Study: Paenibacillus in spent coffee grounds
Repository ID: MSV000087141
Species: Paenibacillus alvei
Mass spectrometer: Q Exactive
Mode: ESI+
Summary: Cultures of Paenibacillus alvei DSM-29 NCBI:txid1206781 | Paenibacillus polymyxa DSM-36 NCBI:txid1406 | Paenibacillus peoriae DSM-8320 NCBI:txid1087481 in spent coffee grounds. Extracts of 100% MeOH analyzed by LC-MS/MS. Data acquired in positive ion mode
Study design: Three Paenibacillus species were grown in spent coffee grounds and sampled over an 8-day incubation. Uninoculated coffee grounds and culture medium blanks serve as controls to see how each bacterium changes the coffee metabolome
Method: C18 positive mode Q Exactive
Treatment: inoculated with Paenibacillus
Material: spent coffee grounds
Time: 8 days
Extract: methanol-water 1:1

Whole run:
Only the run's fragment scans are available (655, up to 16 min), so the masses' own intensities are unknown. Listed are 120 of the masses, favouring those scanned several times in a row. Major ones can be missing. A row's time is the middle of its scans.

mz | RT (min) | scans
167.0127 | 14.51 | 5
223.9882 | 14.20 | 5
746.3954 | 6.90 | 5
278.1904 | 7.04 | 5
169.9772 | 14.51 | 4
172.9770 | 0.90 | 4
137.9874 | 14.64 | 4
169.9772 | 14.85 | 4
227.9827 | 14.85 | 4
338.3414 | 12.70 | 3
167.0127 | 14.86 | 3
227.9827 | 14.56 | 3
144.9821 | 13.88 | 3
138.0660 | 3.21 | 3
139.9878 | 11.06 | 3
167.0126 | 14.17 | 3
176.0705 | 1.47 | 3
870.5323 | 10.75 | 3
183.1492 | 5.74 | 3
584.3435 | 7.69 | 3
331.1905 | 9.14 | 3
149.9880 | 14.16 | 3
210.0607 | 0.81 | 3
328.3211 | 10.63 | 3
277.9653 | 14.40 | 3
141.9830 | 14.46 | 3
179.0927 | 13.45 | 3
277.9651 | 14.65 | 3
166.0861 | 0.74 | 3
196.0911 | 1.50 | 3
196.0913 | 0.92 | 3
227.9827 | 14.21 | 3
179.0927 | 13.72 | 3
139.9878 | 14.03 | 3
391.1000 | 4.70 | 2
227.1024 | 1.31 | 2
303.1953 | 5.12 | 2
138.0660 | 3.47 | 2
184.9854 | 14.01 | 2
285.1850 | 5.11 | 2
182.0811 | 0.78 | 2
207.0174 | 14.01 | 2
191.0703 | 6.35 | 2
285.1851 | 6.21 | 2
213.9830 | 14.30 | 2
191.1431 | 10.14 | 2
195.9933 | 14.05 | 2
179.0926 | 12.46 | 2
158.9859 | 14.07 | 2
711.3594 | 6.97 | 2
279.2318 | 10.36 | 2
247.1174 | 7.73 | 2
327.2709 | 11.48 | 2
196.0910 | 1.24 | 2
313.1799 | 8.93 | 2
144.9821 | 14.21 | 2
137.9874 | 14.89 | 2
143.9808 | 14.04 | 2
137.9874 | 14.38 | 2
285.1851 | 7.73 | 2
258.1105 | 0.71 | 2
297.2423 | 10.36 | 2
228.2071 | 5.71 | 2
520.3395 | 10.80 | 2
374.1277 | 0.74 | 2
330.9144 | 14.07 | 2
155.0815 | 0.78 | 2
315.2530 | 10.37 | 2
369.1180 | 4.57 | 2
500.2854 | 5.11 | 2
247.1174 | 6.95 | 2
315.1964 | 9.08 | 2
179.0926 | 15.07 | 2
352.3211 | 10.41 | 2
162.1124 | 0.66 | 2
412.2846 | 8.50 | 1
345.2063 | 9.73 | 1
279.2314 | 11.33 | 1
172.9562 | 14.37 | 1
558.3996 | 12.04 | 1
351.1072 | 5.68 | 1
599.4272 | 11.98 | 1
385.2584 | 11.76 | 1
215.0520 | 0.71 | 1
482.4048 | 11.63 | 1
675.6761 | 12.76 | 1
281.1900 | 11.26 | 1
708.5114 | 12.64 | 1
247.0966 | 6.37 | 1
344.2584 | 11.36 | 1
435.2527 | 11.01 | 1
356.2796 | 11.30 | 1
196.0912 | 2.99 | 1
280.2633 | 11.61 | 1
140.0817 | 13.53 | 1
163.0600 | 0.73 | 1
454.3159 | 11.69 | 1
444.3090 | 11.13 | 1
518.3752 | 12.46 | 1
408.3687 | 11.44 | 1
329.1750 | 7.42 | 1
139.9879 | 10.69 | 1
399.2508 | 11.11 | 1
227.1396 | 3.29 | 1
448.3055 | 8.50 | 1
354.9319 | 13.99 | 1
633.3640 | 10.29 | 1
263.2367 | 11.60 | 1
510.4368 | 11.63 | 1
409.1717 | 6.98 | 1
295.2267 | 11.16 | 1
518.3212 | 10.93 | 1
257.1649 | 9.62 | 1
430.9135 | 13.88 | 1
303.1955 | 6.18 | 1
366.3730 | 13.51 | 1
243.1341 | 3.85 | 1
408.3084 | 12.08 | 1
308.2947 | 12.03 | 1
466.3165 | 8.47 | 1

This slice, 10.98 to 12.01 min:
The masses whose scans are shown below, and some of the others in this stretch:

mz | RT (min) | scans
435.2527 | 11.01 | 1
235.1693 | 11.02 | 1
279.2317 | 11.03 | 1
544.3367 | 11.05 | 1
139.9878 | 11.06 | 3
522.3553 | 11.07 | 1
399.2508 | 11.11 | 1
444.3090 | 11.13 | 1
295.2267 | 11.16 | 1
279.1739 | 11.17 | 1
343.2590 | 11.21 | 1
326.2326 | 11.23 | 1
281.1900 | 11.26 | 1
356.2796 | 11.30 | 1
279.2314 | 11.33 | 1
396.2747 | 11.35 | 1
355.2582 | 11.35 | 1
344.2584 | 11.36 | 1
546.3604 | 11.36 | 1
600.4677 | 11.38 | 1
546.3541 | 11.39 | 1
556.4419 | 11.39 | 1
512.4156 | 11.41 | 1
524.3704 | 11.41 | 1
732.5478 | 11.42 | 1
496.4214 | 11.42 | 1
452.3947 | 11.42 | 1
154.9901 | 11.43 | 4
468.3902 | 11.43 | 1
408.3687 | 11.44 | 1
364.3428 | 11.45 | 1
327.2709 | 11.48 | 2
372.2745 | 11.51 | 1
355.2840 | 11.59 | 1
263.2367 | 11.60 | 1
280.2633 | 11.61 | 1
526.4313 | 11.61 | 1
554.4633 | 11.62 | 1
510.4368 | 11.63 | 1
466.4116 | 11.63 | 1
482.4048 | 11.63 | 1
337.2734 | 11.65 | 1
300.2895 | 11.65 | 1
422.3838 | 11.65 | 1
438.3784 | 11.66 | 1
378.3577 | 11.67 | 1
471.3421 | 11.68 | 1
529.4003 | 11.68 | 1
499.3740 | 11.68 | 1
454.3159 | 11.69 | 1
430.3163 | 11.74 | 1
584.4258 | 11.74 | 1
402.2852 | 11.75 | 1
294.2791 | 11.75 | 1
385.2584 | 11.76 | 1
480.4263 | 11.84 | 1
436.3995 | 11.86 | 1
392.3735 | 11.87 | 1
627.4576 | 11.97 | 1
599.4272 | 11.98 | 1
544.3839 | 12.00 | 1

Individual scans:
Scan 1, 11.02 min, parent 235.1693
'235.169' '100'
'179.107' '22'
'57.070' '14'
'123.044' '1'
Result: Likely 3,5-Ditert-butyl-4-hydroxybenzaldehyde, CC(C)(C)c1cc(C=O)cc(C(C)(C)C)c1O (C15H22O2, [M+H]+).
Assigned peaks: 57.070: C4H9+ | 123.044: C7H7O2+ | 179.107: C11H15O2+ loss of C4H8 | 235.169: C15H23O2+ (precursor)
Chance of each structure for C15H22O2 [M+H]+: 3,5-Ditert-butyl-4-hydroxybenzaldehyde, CC(C)(C)c1cc(C=O)cc(C(C)(C)C)c1O 0.88 | 3,5-Di-tert-butylsalicylaldehyde, CC(C)(C)c1cc(C=O)c(O)c(C(C)(C)C)c1 0.06 | something else 0.06

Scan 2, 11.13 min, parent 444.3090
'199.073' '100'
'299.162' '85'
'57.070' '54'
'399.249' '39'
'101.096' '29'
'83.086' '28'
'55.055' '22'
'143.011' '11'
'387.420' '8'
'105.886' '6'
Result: C20H47NO7P+; most likely C20H43O7P as [M+NH4]+. No structure assigned. Class: Organic phosphoric acids and derivatives.
Assigned peaks: 55.055: C4H7+ | 57.070: C4H9+ | 83.086: C6H11+ | 101.096: C6H13O+ | 143.011: C2H8O5P+ | 199.073: C6H16O5P+ | 299.162: C12H28O6P+ | 399.249: C18H40O7P+ loss of C2H7N

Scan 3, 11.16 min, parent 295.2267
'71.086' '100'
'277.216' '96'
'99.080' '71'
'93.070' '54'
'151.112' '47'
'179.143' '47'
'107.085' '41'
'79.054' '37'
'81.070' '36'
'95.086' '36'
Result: A weak lead: FA 18:3;O, C18H30O3, [M+H]+.
Assigned peaks: 71.086: C5H11+ | 79.054: C6H7+ | 81.070: C6H9+ | 93.070: C7H9+ | 95.086: C7H11+ | 99.080: C6H11O+ | 107.085: C8H11+ | 151.112: C10H15O+ | 179.143: C12H19O+ | 277.216: C18H29O2+ loss of H2O

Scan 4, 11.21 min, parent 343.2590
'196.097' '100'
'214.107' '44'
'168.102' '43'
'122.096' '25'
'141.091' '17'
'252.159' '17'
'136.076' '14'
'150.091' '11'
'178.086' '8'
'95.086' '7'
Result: C18H35N2O4+; most likely C18H31NO4 as [M+NH4]+. No structure assigned.
Assigned peaks: 95.086: C7H11+ | 122.096: C8H12N+ | 136.076: C8H10NO+ | 141.091: C8H13O2+ | 150.091: C9H12NO+ | 168.102: C9H14NO2+ | 178.086: C10H12NO2+ | 214.107: C10H16NO4+

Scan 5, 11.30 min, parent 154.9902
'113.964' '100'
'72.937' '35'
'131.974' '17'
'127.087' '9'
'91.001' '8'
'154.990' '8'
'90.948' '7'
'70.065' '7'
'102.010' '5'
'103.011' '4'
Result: Reads as inorganic or metal-containing ion.

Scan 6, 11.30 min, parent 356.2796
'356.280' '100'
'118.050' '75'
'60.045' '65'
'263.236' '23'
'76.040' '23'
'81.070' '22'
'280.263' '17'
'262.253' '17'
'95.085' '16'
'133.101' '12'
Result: C20H38NO4+; most likely C20H39NO5 as [M+H-H2O]+. No structure assigned.
Assigned peaks: 60.045: C2H6NO+ | 76.040: C2H6NO2+ | 81.070: C6H9+ | 95.085: C7H11+ | 118.050: C4H8NO3+ | 133.101: C10H13+ | 262.253: C18H32N+ loss of C2H6O4 | 263.236: C18H31O+ loss of C2H7NO3 | 280.263: C18H34NO+ loss of C2H4O3 | 356.280: C20H38NO4+ (precursor)

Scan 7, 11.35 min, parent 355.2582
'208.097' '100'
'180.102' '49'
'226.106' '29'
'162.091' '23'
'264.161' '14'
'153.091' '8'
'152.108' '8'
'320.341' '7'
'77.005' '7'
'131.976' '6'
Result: C19H35N2O4+; most likely C19H31NO4 as [M+NH4]+. No structure assigned. Some main peaks are unassigned, so the spectrum may be mixed.

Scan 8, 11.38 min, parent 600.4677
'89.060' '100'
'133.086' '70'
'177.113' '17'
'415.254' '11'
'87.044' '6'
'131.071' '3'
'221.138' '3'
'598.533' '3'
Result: [M+NH4]+ of C30H62O10; probably Polidocanol, CCCCCCCCCCCCOCCOCCOCCOCCOCCOCCOCCOCCOCCO or a near isomer. Class: Organooxygen compounds.
Assigned peaks: 87.044: C4H7O2+ | 89.060: C4H9O2+ | 133.086: C6H13O3+ | 177.113: C8H17O4+ | 415.254: C18H39O10+

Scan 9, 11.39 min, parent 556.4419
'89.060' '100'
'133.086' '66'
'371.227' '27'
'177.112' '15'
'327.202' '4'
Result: [M+NH4]+ of C28H58O9; probably Octaethylene glycol monododecyl ether, CCCCCCCCCCCCOCCOCCOCCOCCOCCOCCOCCOCCO or a near isomer. Class: Organooxygen compounds.
Assigned peaks: 89.060: C4H9O2+ | 133.086: C6H13O3+ | 177.112: C8H17O4+ | 371.227: C16H35O9+

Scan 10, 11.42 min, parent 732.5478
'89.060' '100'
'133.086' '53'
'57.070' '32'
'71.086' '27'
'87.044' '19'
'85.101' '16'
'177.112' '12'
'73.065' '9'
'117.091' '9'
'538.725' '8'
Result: [M+NH4]+ of C36H74O13; a weak lead is CCCCCCCCCCCCOCCOCCOCCOCCOCCOCCOCCOCCOCCOCCOCCOCCO or something close to it. Class: Organooxygen compounds.
Assigned peaks: 57.070: C4H9+ | 71.086: C5H11+ | 73.065: C4H9O+ | 85.101: C6H13+ | 87.044: C4H7O2+ | 89.060: C4H9O2+ | 117.091: C6H13O2+ | 133.086: C6H13O3+ | 177.112: C8H17O4+

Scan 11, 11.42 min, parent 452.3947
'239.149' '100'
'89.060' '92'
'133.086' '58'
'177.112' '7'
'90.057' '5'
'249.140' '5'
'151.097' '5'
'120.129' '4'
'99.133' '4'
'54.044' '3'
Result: [M+NH4]+ of C24H50O6; probably CCCCCCCCCCCCCCOCCOCCOCCOCCOCCO or a near isomer. Class: Organooxygen compounds.
Assigned peaks: 151.097: C6H15O4+ | 239.149: C10H23O6+

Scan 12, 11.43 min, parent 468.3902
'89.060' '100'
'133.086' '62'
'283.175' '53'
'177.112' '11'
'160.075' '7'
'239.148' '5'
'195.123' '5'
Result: C24H54NO7+; most likely C24H50O7 as [M+NH4]+. No structure assigned. Class: Organooxygen compounds.
Assigned peaks: 195.123: C8H19O5+ | 239.148: C10H23O6+ | 283.175: C12H27O7+
Chance of each structure for C24H50O7 [M+NH4]+: Hexaethylene glycol monododecyl ether, CCCCCCCCCCCCOCCOCCOCCOCCOCCOCCO 0.38 | CCCCCCCCCCC(C)OCCOCCOCCOCCOCCOCCO (in silico) 0.05 | something else 0.57

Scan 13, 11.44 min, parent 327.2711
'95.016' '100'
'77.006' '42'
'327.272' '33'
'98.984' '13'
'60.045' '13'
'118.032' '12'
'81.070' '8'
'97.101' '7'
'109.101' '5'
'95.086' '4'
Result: By mass alone: 97.101 C7H13+, 81.070 C6H9+, 60.045 C2H6NO+. No formula scored well. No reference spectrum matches.

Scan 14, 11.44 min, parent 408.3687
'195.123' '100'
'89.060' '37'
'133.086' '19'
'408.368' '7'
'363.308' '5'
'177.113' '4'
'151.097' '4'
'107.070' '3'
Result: C22H50NO5+; most likely C22H46O5 as [M+NH4]+. No structure assigned. Class: Organooxygen compounds.
Assigned peaks: 195.123: C8H19O5+ | 408.368: C22H50NO5+ (precursor)
Chance of each structure for C22H46O5 [M+NH4]+: 2-[2-[2-(2-tetradecoxyethoxy)ethoxy]ethoxy]ethanol, CCCCCCCCCCCCCCOCCOCCOCCOCCO 0.30 | CCCCCCCCCCCCC(C)OCCOCCOCCOCCO (in silico) 0.03 | something else 0.67

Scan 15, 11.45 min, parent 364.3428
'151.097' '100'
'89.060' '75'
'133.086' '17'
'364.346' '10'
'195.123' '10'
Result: [M+NH4]+ of C20H42O4; a weak lead is 2-[2-(2-tetradecoxyethoxy)ethoxy]ethanol, CCCCCCCCCCCCCCOCCOCCOCCO or something close to it. Class: Organooxygen compounds.
Assigned peaks: 151.097: C6H15O4+ | 364.346: C20H46NO4+ (precursor)

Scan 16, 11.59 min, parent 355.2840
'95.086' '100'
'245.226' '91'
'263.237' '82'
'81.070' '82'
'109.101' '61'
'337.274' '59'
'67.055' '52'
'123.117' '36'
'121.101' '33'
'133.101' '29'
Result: C21H39O4+; most likely C21H38O4 as [M+H]+. No structure assigned.
Assigned peaks: 67.055: C5H7+ | 81.070: C6H9+ | 95.086: C7H11+ | 109.101: C8H13+ | 121.101: C9H13+ | 123.117: C9H15+ | 133.101: C10H13+ | 245.226: C18H29+ | 263.237: C18H31O+ loss of C3H8O3 | 337.274: C21H37O3+ loss of H2O

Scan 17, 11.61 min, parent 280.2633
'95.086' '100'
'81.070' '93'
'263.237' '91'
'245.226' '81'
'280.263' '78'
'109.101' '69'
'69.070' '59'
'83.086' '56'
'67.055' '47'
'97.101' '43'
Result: A weak lead: FA 18:2 amide, C18H33NO, [M+H]+.
Assigned peaks: 67.055: C5H7+ | 69.070: C5H9+ | 81.070: C6H9+ | 83.086: C6H11+ | 95.086: C7H11+ | 97.101: C7H13+ | 109.101: C8H13+ | 245.226: C18H29+ loss of H2O + NH3 | 263.237: C18H31O+ loss of NH3 | 280.263: C18H34NO+ (precursor)

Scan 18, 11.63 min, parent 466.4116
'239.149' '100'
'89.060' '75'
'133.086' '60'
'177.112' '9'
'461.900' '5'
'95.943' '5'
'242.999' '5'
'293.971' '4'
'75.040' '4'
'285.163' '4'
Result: C25H56NO6+; most likely C25H52O6 as [M+NH4]+. No structure assigned.
Assigned peaks: 239.149: C10H23O6+
Chance of each structure for C25H52O6 [M+NH4]+: CCCCCCCCCCCCCCCOCCOCCOCCOCCOCCO 0.29 | CCCCCCCCCCCCCC(C)OCCOCCOCCOCCOCCO (in silico) 0.06 | something else 0.65

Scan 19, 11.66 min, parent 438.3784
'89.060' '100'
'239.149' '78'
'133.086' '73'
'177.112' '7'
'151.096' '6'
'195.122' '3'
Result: C23H52NO6+; most likely C23H48O6 as [M+NH4]+. No structure assigned. Class: Organooxygen compounds.
Assigned peaks: 151.096: C6H15O4+ | 239.149: C10H23O6+
Chance of each structure for C23H48O6 [M+NH4]+: 2-[2-[2-[2-(2-tridecoxyethoxy)ethoxy]ethoxy]ethoxy]ethanol, CCCCCCCCCCCCCOCCOCCOCCOCCOCCO 0.20 | CCCCCCCCCCCC(C)OCCOCCOCCOCCOCCO (in silico) 0.11 | something else 0.69

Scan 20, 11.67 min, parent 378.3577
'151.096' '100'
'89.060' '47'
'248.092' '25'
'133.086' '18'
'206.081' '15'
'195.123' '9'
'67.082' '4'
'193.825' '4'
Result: Tentative composition C21H48NO4+.
Assigned peaks: 151.096: C6H15O4+
Chance of each structure for C21H44O4 [M+NH4]+: 2-[2-(2-pentadecoxyethoxy)ethoxy]ethanol, CCCCCCCCCCCCCCCOCCOCCOCCO 0.47 | something else 0.53

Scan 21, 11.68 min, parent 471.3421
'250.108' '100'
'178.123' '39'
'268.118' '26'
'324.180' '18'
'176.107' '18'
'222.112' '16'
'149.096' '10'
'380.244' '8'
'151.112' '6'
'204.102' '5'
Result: By mass alone: 151.112 C10H15O+, 149.096 C10H13O+. Ranked ion formulas (unconfirmed): C25H47N2O6+, score 0.36. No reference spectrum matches.

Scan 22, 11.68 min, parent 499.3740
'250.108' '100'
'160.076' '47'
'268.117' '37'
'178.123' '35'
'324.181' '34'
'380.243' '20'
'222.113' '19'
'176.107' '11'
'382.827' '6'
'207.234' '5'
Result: Ranked ion formulas (unconfirmed): C27H51N2O6+, score 0.70. Assuming C27H51N2O6+: assigned ions: 268.117 C13H18NO5+, 250.108 C13H16NO4+, 222.113 C12H16NO3+, 178.123 C11H16NO+, 176.107 C11H14NO+, 160.076 C10H10NO+. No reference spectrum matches.

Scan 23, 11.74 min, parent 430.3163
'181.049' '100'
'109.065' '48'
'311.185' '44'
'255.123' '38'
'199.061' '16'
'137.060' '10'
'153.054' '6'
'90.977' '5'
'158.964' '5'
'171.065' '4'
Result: C23H44NO6+; most likely C23H40O6 as [M+NH4]+. No structure assigned. A better scan would help confirm this.
Assigned peaks: 109.065: C7H9O+ | 137.060: C8H9O2+ | 153.054: C8H9O3+ | 181.049: C9H9O4+ | 199.061: C9H11O5+

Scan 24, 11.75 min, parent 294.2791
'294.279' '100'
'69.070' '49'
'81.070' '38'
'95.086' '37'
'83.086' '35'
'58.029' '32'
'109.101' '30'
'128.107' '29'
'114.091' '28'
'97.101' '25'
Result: A weak lead: FA 18:2 amide of methylamine, C19H35NO, [M+H]+.
Assigned peaks: 58.029: C2H4NO+ | 69.070: C5H9+ | 81.070: C6H9+ | 83.086: C6H11+ | 95.086: C7H11+ | 97.101: C7H13+ | 109.101: C8H13+ | 114.091: C6H12NO+ | 128.107: C7H14NO+ | 294.279: C19H36NO+ (precursor)

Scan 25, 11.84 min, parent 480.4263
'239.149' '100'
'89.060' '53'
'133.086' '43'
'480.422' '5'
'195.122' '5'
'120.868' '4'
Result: [M+NH4]+ of C26H54O6; a weak lead is 2-[2-[2-[2-(2-hexadecoxyethoxy)ethoxy]ethoxy]ethoxy]ethanol, CCCCCCCCCCCCCCCCOCCOCCOCCOCCOCCO or something close to it. Class: Organooxygen compounds.
Assigned peaks: 195.122: C8H19O5+ | 239.149: C10H23O6+ | 480.422: C26H58NO6+ (precursor)

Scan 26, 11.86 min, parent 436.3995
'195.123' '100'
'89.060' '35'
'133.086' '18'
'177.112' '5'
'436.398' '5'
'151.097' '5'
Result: [M+NH4]+ of C24H50O5; a weak lead is 2-[2-[2-(2-hexadecoxyethoxy)ethoxy]ethoxy]ethanol, CCCCCCCCCCCCCCCCOCCOCCOCCOCCO or something close to it. Class: Organooxygen compounds.
Assigned peaks: 151.097: C6H15O4+ | 195.123: C8H19O5+ | 436.398: C24H54NO5+ (precursor)

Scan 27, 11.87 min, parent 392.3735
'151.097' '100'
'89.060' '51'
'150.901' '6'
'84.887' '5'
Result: C22H50NO4+; most likely C22H46O4 as [M+NH4]+. No structure assigned.
Assigned peaks: 151.097: C6H15O4+
Chance of each structure for C22H46O4 [M+NH4]+: 2-[2-(2-hexadecoxyethoxy)ethoxy]ethanol, CCCCCCCCCCCCCCCCOCCOCCOCCO 0.43 | 2-(3-hexadecoxy-2-methoxypropoxy)ethanol, CCCCCCCCCCCCCCCCOCC(COCCO)OC 0.05 | 1-[2-[2-(2-octoxyethoxy)ethoxy]ethoxy]octane, CCCCCCCCOCCOCCOCCOCCCCCCCC 0.03 | 2-[2-[2-(3-methylpentadecan-4-yloxy)ethoxy]ethoxy]ethanol, CCCCCCCCCCCC(OCCOCCOCCO)C(C)CC 0.03 | something else 0.46

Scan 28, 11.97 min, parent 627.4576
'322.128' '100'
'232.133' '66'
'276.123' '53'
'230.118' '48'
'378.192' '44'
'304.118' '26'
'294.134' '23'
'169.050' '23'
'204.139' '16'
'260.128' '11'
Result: By mass alone: 169.050 C8H9O4+. No formula scored well. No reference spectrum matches.

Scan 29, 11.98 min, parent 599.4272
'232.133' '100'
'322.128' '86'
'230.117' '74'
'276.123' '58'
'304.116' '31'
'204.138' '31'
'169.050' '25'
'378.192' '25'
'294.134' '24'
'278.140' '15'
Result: Tentative composition C32H59N2O8+. Another ion of the same compound would help confirm this.
Assigned peaks: 169.050: C8H9O4+ | 204.138: C13H18NO+ | 230.117: C14H16NO2+ | 232.133: C14H18NO2+ | 276.123: C15H18NO4+ | 278.140: C15H20NO4+ | 294.134: C15H20NO5+ | 304.116: C13H20O8+• | 322.128: C16H20NO6+

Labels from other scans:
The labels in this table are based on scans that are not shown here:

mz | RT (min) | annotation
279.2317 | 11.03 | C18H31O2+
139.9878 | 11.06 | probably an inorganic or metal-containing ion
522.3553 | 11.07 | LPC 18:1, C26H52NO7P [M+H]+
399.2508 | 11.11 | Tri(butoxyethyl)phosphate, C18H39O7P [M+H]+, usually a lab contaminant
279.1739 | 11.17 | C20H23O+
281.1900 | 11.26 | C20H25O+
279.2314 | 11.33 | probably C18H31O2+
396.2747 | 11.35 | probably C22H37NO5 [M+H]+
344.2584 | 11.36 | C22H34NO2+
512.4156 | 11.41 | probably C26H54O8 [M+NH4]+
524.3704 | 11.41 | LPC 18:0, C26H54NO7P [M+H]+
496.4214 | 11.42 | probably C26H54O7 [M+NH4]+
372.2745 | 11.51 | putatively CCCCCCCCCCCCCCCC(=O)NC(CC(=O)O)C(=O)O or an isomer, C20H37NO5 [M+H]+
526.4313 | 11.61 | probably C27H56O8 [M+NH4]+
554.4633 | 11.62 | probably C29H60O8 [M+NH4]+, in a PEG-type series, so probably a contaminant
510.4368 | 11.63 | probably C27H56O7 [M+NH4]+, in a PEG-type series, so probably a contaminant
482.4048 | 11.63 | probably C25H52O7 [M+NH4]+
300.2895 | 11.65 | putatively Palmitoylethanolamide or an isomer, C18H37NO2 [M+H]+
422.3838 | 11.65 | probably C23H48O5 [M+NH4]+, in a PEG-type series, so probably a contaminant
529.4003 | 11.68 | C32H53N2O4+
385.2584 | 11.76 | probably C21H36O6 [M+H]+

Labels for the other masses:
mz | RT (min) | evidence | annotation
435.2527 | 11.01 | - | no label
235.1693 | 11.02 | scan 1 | likely 3,5-Ditert-butyl-4-hydroxybenzaldehyde, C15H22O2 [M+H]+, usually a lab contaminant
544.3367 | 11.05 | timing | probably [M+Na]+ of the molecule that gives 522.3553 (LPC 18:1)
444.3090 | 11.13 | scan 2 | probably C20H43O7P [M+NH4]+
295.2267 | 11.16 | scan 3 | tentatively FA 18:3;O, C18H30O3 [M+H]+
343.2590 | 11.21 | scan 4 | probably C18H31NO4 [M+NH4]+
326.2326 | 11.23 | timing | probably [M+H]+ of the molecule that gives 343.2590 (C18H31NO4)
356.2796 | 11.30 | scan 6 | probably C20H39NO5 [M+H-H2O]+
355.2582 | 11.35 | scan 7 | probably C19H31NO4 [M+NH4]+ (the spectrum may be mixed)
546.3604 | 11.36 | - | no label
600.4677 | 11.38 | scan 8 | likely Polidocanol or an isomer, C30H62O10 [M+NH4]+, usually a lab contaminant
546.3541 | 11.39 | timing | probably [M+Na]+ of the molecule that gives 524.3704 (LPC 18:0)
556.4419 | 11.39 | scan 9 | likely Octaethylene glycol monododecyl ether or an isomer, C28H58O9 [M+NH4]+, usually a lab contaminant
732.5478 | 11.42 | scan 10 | tentatively CCCCCCCCCCCCOCCOCCOCCOCCOCCOCCOCCOCCOCCOCCOCCOCCO or an isomer, C36H74O13 [M+NH4]+, usually a lab contaminant
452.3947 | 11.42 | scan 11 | likely CCCCCCCCCCCCCCOCCOCCOCCOCCOCCO or an isomer, C24H50O6 [M+NH4]+, usually a lab contaminant
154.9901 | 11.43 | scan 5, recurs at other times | probably an inorganic or metal-containing ion (perhaps background, or a peak's tail)
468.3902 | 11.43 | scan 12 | probably C24H50O7 [M+NH4]+
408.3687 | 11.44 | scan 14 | probably C22H46O5 [M+NH4]+
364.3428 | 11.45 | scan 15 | tentatively 2-[2-(2-tetradecoxyethoxy)ethoxy]ethanol or an isomer, C20H42O4 [M+NH4]+, usually a lab contaminant
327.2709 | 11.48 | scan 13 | no label
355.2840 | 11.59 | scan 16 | probably C21H38O4 [M+H]+
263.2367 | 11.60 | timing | probably [M+H-NH3]+ of the molecule that gives 280.2633 (tentatively FA 18:2 amide)
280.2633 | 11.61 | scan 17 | tentatively FA 18:2 amide, C18H33NO [M+H]+
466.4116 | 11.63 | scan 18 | probably C25H52O6 [M+NH4]+, in a PEG-type series, so probably a contaminant
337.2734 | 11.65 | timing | probably [M+H-H2O]+ of the molecule that gives 355.2840 (C21H38O4)
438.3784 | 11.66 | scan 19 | probably C23H48O6 [M+NH4]+
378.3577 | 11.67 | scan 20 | tentatively C21H48NO4+, in a PEG-type series, so probably a contaminant
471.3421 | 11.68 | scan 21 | no label
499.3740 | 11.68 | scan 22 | no label
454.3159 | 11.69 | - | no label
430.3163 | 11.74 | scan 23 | probably C23H40O6 [M+NH4]+
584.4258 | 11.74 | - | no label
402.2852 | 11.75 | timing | probably [M+NH4]+ of the molecule that gives 385.2584 (C21H36O6)
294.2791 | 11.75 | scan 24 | tentatively FA 18:2 amide of methylamine, C19H35NO [M+H]+
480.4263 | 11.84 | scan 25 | tentatively 2-[2-[2-[2-(2-hexadecoxyethoxy)ethoxy]ethoxy]ethoxy]ethanol or an isomer, C26H54O6 [M+NH4]+, usually a lab contaminant
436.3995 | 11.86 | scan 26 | tentatively 2-[2-[2-(2-hexadecoxyethoxy)ethoxy]ethoxy]ethanol or an isomer, C24H50O5 [M+NH4]+, usually a lab contaminant
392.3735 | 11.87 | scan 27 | probably C22H46O4 [M+NH4]+
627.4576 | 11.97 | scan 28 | no label
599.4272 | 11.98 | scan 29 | tentatively C32H59N2O8+
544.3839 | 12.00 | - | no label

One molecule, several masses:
- At 11.07 min, 2 masses probably come from one molecule, LPC 18:1 (C26H52NO7P): 522.3553 [M+H]+ and 544.3367 [M+Na]+.
- At 11.21 min, 2 masses probably come from one molecule, C18H31NO4: 343.2590 [M+NH4]+ and 326.2326 [M+H]+.
- At 11.41 min, 2 masses probably come from one molecule, LPC 18:0 (C26H54NO7P): 524.3704 [M+H]+ and 546.3541 [M+Na]+.
- At 11.59 min, 2 masses probably come from one molecule, C21H38O4: 355.2840 [M+H]+ and 337.2734 [M+H-H2O]+.
- At 11.61 min, 2 masses probably come from one molecule, tentatively FA 18:2 amide (C18H33NO): 280.2633 [M+H]+ and 263.2367 [M+H-NH3]+.
- At 11.76 min, 2 masses probably come from one molecule, C21H36O6: 385.2584 [M+H]+ and 402.2852 [M+NH4]+.